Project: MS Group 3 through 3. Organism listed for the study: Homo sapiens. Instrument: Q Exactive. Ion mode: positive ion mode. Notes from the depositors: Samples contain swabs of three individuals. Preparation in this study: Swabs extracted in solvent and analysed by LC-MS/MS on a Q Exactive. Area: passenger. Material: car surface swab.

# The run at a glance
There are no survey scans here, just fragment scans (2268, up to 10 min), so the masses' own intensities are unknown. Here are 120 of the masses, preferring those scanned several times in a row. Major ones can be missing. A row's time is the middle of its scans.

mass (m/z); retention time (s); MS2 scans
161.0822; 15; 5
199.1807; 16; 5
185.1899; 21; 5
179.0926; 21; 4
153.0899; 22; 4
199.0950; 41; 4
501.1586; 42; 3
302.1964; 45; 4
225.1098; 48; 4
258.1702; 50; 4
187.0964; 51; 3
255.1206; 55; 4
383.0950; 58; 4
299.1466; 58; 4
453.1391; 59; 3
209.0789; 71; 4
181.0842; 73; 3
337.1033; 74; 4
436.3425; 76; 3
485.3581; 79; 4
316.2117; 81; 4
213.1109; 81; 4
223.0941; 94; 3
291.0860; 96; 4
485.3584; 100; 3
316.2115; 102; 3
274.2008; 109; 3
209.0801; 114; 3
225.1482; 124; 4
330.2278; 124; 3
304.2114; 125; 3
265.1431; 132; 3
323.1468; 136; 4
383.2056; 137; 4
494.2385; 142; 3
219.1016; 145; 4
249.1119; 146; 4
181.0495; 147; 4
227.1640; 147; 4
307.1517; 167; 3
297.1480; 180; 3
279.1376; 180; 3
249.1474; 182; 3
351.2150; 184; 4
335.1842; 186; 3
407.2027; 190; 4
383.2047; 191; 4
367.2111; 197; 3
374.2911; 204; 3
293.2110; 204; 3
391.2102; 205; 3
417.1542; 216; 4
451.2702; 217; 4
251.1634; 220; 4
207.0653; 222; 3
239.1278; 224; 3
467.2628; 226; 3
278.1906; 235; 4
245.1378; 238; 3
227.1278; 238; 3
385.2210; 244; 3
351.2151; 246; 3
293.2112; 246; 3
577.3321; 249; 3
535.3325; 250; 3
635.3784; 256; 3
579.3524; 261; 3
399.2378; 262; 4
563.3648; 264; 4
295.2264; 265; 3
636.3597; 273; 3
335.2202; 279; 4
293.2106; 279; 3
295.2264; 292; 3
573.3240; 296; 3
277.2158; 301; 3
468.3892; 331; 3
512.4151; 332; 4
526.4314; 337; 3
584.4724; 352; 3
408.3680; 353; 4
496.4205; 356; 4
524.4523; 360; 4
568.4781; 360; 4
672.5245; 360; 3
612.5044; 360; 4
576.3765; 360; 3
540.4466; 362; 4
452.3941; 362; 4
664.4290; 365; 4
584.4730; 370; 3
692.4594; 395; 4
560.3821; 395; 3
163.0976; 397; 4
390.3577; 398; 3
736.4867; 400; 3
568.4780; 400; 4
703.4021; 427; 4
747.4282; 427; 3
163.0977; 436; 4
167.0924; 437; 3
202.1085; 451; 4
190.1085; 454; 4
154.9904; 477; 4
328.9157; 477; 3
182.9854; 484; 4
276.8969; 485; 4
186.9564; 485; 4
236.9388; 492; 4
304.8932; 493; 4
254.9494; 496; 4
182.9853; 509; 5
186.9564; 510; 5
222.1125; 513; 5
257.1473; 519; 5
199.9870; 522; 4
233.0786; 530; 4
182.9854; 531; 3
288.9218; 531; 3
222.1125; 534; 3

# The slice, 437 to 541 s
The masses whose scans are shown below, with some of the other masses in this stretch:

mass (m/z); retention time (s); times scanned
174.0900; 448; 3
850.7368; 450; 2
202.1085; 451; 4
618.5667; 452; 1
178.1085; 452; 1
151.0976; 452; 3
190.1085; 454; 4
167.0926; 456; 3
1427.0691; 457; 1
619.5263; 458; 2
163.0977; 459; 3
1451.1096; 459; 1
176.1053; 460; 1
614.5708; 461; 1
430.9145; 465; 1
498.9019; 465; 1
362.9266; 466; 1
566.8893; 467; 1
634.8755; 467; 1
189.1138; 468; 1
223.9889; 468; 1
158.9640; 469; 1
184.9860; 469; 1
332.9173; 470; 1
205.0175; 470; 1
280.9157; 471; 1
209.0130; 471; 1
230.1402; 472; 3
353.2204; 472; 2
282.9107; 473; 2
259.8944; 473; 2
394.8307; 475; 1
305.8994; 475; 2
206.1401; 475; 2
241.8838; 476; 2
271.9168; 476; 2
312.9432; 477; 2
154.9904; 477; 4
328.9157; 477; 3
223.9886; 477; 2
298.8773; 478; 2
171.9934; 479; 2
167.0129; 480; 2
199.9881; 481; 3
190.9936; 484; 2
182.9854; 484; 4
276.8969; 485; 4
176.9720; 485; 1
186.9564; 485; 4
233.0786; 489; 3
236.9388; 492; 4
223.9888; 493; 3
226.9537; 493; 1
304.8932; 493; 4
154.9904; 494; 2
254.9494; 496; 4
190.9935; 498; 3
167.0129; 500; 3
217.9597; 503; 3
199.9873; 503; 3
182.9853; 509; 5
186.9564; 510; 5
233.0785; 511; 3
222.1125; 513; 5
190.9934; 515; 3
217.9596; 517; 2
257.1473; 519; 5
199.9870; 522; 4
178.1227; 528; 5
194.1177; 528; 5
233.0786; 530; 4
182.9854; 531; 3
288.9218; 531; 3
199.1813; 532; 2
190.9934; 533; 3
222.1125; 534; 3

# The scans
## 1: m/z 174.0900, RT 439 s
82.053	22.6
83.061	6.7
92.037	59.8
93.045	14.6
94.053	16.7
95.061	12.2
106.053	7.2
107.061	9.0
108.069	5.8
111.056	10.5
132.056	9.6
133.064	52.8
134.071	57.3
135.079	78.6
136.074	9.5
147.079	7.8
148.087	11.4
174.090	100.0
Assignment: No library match. No formula scored well. Small ions: 107.061 C6H7N2+, 95.061 C5H7N2+.

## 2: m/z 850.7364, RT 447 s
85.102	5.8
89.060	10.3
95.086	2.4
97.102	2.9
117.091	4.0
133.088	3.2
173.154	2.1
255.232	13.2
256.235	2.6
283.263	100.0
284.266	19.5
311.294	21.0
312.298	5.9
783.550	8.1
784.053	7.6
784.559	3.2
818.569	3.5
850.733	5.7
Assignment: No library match. No formula scored well. Small ions: 89.060 C4H9O2+, 85.102 C6H13+.

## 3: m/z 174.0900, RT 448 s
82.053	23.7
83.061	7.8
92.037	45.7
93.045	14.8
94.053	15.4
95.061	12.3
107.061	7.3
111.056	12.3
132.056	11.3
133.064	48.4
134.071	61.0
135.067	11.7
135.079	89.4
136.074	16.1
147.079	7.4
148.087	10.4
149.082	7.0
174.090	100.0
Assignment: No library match. No formula scored well. Small ions: 107.061 C6H7N2+, 95.061 C5H7N2+.

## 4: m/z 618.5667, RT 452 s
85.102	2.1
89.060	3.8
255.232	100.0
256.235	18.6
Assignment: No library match. Ranked ion formulas (unconfirmed): C36H76NO6+, score 0.83. If right, neutral C36H72O6, [M+NH4]+.

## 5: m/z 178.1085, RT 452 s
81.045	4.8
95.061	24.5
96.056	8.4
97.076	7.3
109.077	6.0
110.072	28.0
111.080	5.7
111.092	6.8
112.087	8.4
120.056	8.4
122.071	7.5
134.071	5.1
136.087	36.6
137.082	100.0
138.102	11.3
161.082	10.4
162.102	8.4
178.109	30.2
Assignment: The ion is C8H12N5+. Confidence 1.00.
Fragment ions:
- 81.045 = C4H5N2+
- 95.061 = C5H7N2+
- 96.056 = C4H6N3+
- 97.076 = C5H9N2+
- 109.077 = C6H9N2+
- 110.072 = C5H8N3+
- 111.092 = C6H11N2+
- 112.087 = C5H10N3+
- 120.056 = C6H6N3+
- 122.071 = C6H8N3+
- 134.071 = C7H8N3+
- 136.087 = C7H10N3+
- 137.082 = C6H9N4+
- 138.102 = C7H12N3+
- 161.082 = C8H9N4+
- 178.109 = precursor

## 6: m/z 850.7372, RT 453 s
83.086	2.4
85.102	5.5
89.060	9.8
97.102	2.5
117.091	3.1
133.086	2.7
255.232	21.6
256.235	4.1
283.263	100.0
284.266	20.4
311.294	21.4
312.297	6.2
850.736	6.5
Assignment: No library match. No formula scored well. Small ions: 89.060 C4H9O2+, 85.102 C6H13+.

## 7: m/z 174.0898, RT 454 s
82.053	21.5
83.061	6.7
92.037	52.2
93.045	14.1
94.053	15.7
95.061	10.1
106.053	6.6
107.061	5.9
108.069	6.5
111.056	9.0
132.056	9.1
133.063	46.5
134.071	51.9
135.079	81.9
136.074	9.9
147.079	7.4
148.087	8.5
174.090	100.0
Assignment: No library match. No formula scored well. Small ions: 134.071 C7H8N3+, 132.056 C7H6N3+, 107.061 C6H7N2+, 95.061 C5H7N2+.

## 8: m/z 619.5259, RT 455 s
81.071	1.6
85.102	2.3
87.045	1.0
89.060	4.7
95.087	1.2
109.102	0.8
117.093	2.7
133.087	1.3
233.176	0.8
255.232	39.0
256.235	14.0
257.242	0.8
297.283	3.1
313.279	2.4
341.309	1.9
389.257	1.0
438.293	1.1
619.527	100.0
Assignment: Ion formula probably C37H72NaO5+.
Fragment ions:
- 81.071 = C6H9+
- 255.232 = C16H31O2+
- 619.527 = precursor

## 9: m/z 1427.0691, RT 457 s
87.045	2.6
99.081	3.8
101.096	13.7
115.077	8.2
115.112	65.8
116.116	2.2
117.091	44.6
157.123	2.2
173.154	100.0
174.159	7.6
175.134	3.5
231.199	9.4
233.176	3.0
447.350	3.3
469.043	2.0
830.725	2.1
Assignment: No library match. No formula scored well. Small ions: 115.112 C7H15O+, 101.096 C6H13O+.

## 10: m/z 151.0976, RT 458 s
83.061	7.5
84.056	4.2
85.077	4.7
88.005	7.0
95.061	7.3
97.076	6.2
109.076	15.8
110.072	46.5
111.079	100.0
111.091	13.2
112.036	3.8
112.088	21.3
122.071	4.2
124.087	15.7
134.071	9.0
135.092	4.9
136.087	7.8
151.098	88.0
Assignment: The ion is C7H11N4+. Confidence 0.99.
Fragment ions:
- 83.061 = C4H7N2+
- 84.056 = C3H6N3+
- 85.077 = C4H9N2+
- 95.061 = C5H7N2+
- 97.076 = C5H9N2+
- 109.076 = C6H9N2+
- 110.072 = C5H8N3+
- 111.091 = C6H11N2+
- 112.088 = C5H10N3+
- 122.071 = C6H8N3+
- 124.087 = C6H10N3+
- 134.071 = C7H8N3+
- 151.098 = precursor

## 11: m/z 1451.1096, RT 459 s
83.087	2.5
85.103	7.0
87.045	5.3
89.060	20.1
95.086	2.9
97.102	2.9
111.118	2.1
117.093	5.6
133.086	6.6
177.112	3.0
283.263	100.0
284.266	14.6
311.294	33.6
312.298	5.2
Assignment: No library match. No formula scored well. Small ions: 89.060 C4H9O2+, 87.045 C4H7O2+. Commonly read as 89.060 (polyethylene glycol unit), though other structures fit.

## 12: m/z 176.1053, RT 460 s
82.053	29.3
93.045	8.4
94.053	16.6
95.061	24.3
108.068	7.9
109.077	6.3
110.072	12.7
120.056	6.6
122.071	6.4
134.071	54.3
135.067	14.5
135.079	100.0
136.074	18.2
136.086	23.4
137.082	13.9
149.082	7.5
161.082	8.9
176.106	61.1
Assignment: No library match. No formula scored well. Small ions: 136.086 C7H10N3+, 134.071 C7H8N3+, 109.077 C6H9N2+.

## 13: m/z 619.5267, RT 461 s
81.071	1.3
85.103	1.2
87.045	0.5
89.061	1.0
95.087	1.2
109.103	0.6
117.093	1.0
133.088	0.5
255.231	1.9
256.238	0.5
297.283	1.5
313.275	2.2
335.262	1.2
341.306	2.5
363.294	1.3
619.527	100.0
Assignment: Ion formula probably C37H72NaO5+.

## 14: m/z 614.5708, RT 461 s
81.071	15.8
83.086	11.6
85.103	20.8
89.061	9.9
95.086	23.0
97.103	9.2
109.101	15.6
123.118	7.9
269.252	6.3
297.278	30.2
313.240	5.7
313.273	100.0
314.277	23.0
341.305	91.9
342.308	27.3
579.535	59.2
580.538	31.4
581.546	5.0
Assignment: The fragments point to diacylglycerol: DG 16:0_18:0, C37H72O5, [M+NH4]+. The spectrum gives chain length, not branching or attachment site.
Fragment ions:
- 81.071 = C6H9+
- 83.086 = C6H11+
- 95.086 = C7H11+
- 109.101 = C8H13+
- 297.278 = C19H37O2+
- 313.273 = C19H37O3+
- 341.305 = C21H41O3+
- 579.535 = C37H71O4+

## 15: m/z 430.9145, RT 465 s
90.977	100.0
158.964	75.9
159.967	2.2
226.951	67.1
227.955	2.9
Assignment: Reads as salt cluster ion. Confidence 0.84.

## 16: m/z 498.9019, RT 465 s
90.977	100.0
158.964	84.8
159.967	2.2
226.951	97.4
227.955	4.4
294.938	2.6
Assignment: Reads as salt cluster ion. Confidence 0.96.

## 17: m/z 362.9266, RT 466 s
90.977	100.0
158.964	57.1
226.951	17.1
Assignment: Reads as salt cluster ion. Confidence 0.94.

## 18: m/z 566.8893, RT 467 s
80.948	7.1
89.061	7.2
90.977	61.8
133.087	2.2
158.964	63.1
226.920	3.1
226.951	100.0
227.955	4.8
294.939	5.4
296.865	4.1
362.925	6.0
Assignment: Reads as salt cluster ion. Confidence 0.80.

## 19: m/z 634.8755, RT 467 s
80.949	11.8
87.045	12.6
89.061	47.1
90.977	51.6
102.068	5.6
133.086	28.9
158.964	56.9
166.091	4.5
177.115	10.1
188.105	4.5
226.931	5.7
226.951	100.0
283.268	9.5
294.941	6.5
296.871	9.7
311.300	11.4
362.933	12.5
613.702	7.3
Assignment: Reads as salt cluster ion. This scan alone may not settle the call. Confidence 0.78.

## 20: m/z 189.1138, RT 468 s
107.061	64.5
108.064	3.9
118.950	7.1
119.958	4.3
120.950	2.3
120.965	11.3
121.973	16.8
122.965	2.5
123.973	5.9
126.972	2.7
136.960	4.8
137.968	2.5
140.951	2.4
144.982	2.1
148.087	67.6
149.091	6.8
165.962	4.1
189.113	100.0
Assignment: The ion is C10H13N4+. Confidence 1.00.
Fragment ions:
- 107.061 = C6H7N2+
- 148.087 = C8H10N3+
- 189.113 = precursor

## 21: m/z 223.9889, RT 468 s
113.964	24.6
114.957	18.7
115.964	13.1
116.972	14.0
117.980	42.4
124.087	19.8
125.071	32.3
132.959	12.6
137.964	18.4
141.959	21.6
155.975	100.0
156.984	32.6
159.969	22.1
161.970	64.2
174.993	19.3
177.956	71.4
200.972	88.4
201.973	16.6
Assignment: Reads as inorganic or metal-containing ion. Confidence 0.80.

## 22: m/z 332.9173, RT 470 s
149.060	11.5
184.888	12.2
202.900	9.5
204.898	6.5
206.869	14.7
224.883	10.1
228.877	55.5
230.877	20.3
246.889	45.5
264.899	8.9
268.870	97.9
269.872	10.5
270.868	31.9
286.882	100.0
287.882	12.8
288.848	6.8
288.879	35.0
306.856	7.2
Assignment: Reads as inorganic or metal-containing ion. Confidence 0.80.

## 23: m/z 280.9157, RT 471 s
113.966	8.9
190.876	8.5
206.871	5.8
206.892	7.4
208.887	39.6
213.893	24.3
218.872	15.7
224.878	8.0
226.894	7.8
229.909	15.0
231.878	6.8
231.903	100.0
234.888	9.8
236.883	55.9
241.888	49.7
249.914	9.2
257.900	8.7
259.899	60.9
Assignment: Reads as inorganic or metal-containing ion. Confidence 0.80.

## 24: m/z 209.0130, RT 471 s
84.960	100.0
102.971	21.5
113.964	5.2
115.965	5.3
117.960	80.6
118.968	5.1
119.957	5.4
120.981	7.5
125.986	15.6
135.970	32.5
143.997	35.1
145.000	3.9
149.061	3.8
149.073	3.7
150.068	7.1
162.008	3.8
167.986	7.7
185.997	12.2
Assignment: Reads as inorganic or metal-containing ion. Confidence 0.80.

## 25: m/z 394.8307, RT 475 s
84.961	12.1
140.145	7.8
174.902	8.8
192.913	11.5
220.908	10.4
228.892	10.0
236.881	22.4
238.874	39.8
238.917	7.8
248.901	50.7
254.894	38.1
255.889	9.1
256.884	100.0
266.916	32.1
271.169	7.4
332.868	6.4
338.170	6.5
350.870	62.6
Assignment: Reads as inorganic or metal-containing ion. Confidence 0.80.

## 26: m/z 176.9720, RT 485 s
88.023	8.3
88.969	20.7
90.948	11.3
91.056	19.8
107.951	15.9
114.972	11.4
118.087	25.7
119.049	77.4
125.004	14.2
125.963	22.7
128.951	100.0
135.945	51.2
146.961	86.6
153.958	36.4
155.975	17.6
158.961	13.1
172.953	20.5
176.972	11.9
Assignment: Reads as inorganic or metal-containing ion. Confidence 0.80.

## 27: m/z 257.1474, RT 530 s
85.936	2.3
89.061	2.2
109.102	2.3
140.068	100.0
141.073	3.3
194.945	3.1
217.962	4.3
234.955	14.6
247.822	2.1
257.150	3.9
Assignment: The ion is C10H22N2NaO4+. Confidence 0.96.
Fragment ions:
- 140.068 = C5H11NNaO2+
- 257.150 = precursor

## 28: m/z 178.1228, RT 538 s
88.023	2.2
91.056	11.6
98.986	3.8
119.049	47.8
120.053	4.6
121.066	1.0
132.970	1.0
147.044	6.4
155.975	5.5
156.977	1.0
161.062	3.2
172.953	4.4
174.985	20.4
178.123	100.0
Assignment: The ion is C11H16NO+. Confidence 1.00.
Fragment ions:
- 119.049 = C8H7O+
- 178.123 = precursor

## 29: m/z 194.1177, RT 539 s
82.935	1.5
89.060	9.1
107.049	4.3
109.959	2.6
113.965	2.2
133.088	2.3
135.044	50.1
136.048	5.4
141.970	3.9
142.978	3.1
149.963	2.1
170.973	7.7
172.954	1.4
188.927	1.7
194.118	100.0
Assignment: The ion is C11H16NO2+. Confidence 0.99.
Fragment ions:
- 107.049 = C7H7O+
- 135.044 = C8H7O2+
- 194.118 = precursor

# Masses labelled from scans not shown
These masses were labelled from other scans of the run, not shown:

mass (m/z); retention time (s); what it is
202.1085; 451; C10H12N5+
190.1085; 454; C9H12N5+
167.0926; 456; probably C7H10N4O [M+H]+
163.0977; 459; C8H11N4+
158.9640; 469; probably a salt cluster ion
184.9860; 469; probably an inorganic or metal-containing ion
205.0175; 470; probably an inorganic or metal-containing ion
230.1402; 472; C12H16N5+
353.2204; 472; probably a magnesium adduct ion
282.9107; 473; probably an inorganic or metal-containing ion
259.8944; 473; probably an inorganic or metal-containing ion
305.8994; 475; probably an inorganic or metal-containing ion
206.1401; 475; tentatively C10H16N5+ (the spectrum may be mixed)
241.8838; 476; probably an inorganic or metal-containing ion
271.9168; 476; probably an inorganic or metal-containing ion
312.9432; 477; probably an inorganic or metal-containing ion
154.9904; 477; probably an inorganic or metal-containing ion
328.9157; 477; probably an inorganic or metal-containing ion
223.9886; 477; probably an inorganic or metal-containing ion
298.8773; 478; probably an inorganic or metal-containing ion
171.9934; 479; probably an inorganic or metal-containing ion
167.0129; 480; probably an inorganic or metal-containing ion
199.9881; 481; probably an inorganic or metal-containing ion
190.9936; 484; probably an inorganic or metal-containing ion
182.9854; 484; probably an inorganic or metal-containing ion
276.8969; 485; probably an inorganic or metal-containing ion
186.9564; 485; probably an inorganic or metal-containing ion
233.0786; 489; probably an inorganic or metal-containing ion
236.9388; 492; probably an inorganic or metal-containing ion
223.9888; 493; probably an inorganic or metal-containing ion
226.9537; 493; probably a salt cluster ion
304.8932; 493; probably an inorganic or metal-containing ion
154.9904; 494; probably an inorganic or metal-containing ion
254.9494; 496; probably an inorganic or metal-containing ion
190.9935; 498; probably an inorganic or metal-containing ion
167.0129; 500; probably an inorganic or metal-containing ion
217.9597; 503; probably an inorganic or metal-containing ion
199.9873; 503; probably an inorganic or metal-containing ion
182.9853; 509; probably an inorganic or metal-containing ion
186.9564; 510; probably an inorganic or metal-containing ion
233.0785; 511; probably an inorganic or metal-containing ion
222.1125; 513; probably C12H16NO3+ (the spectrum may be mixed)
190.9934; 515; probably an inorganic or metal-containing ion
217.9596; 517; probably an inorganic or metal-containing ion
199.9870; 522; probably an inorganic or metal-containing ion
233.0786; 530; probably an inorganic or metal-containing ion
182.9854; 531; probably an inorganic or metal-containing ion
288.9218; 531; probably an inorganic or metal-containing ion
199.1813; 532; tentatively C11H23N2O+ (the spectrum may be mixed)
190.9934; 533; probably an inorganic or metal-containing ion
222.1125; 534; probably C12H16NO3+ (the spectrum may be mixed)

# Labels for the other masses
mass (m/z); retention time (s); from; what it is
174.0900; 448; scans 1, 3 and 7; unassigned
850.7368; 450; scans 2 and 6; unassigned
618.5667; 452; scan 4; unassigned
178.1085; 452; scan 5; C8H12N5+
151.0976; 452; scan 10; C7H11N4+
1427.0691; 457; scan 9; unassigned
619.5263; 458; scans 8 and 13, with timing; probably [M+Na]+ of the molecule that gives 614.5708 (DG 16:0_18:0)
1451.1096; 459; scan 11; unassigned
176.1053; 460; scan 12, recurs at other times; unassigned (perhaps background, or a peak's tail)
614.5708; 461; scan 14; DG 16:0_18:0, C37H72O5 [M+NH4]+
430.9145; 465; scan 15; probably a salt cluster ion
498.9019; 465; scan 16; probably a salt cluster ion
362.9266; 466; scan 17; probably a salt cluster ion
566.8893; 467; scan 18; probably a salt cluster ion
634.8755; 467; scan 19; probably a salt cluster ion
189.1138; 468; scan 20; C10H13N4+
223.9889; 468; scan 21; probably an inorganic or metal-containing ion
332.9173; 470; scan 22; probably an inorganic or metal-containing ion
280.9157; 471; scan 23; probably an inorganic or metal-containing ion
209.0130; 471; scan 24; probably an inorganic or metal-containing ion
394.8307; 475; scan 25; probably an inorganic or metal-containing ion
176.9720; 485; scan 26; probably an inorganic or metal-containing ion
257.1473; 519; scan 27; C10H22N2NaO4+
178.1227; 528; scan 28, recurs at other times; C11H16NO+ (perhaps background, or a peak's tail)
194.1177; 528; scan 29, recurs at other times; C11H16NO2+ (perhaps background, or a peak's tail)

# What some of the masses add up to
- At 461 s, 2 masses probably come from one molecule, DG 16:0_18:0 (C37H72O5): 614.5708 [M+NH4]+ and 619.5263 [M+Na]+.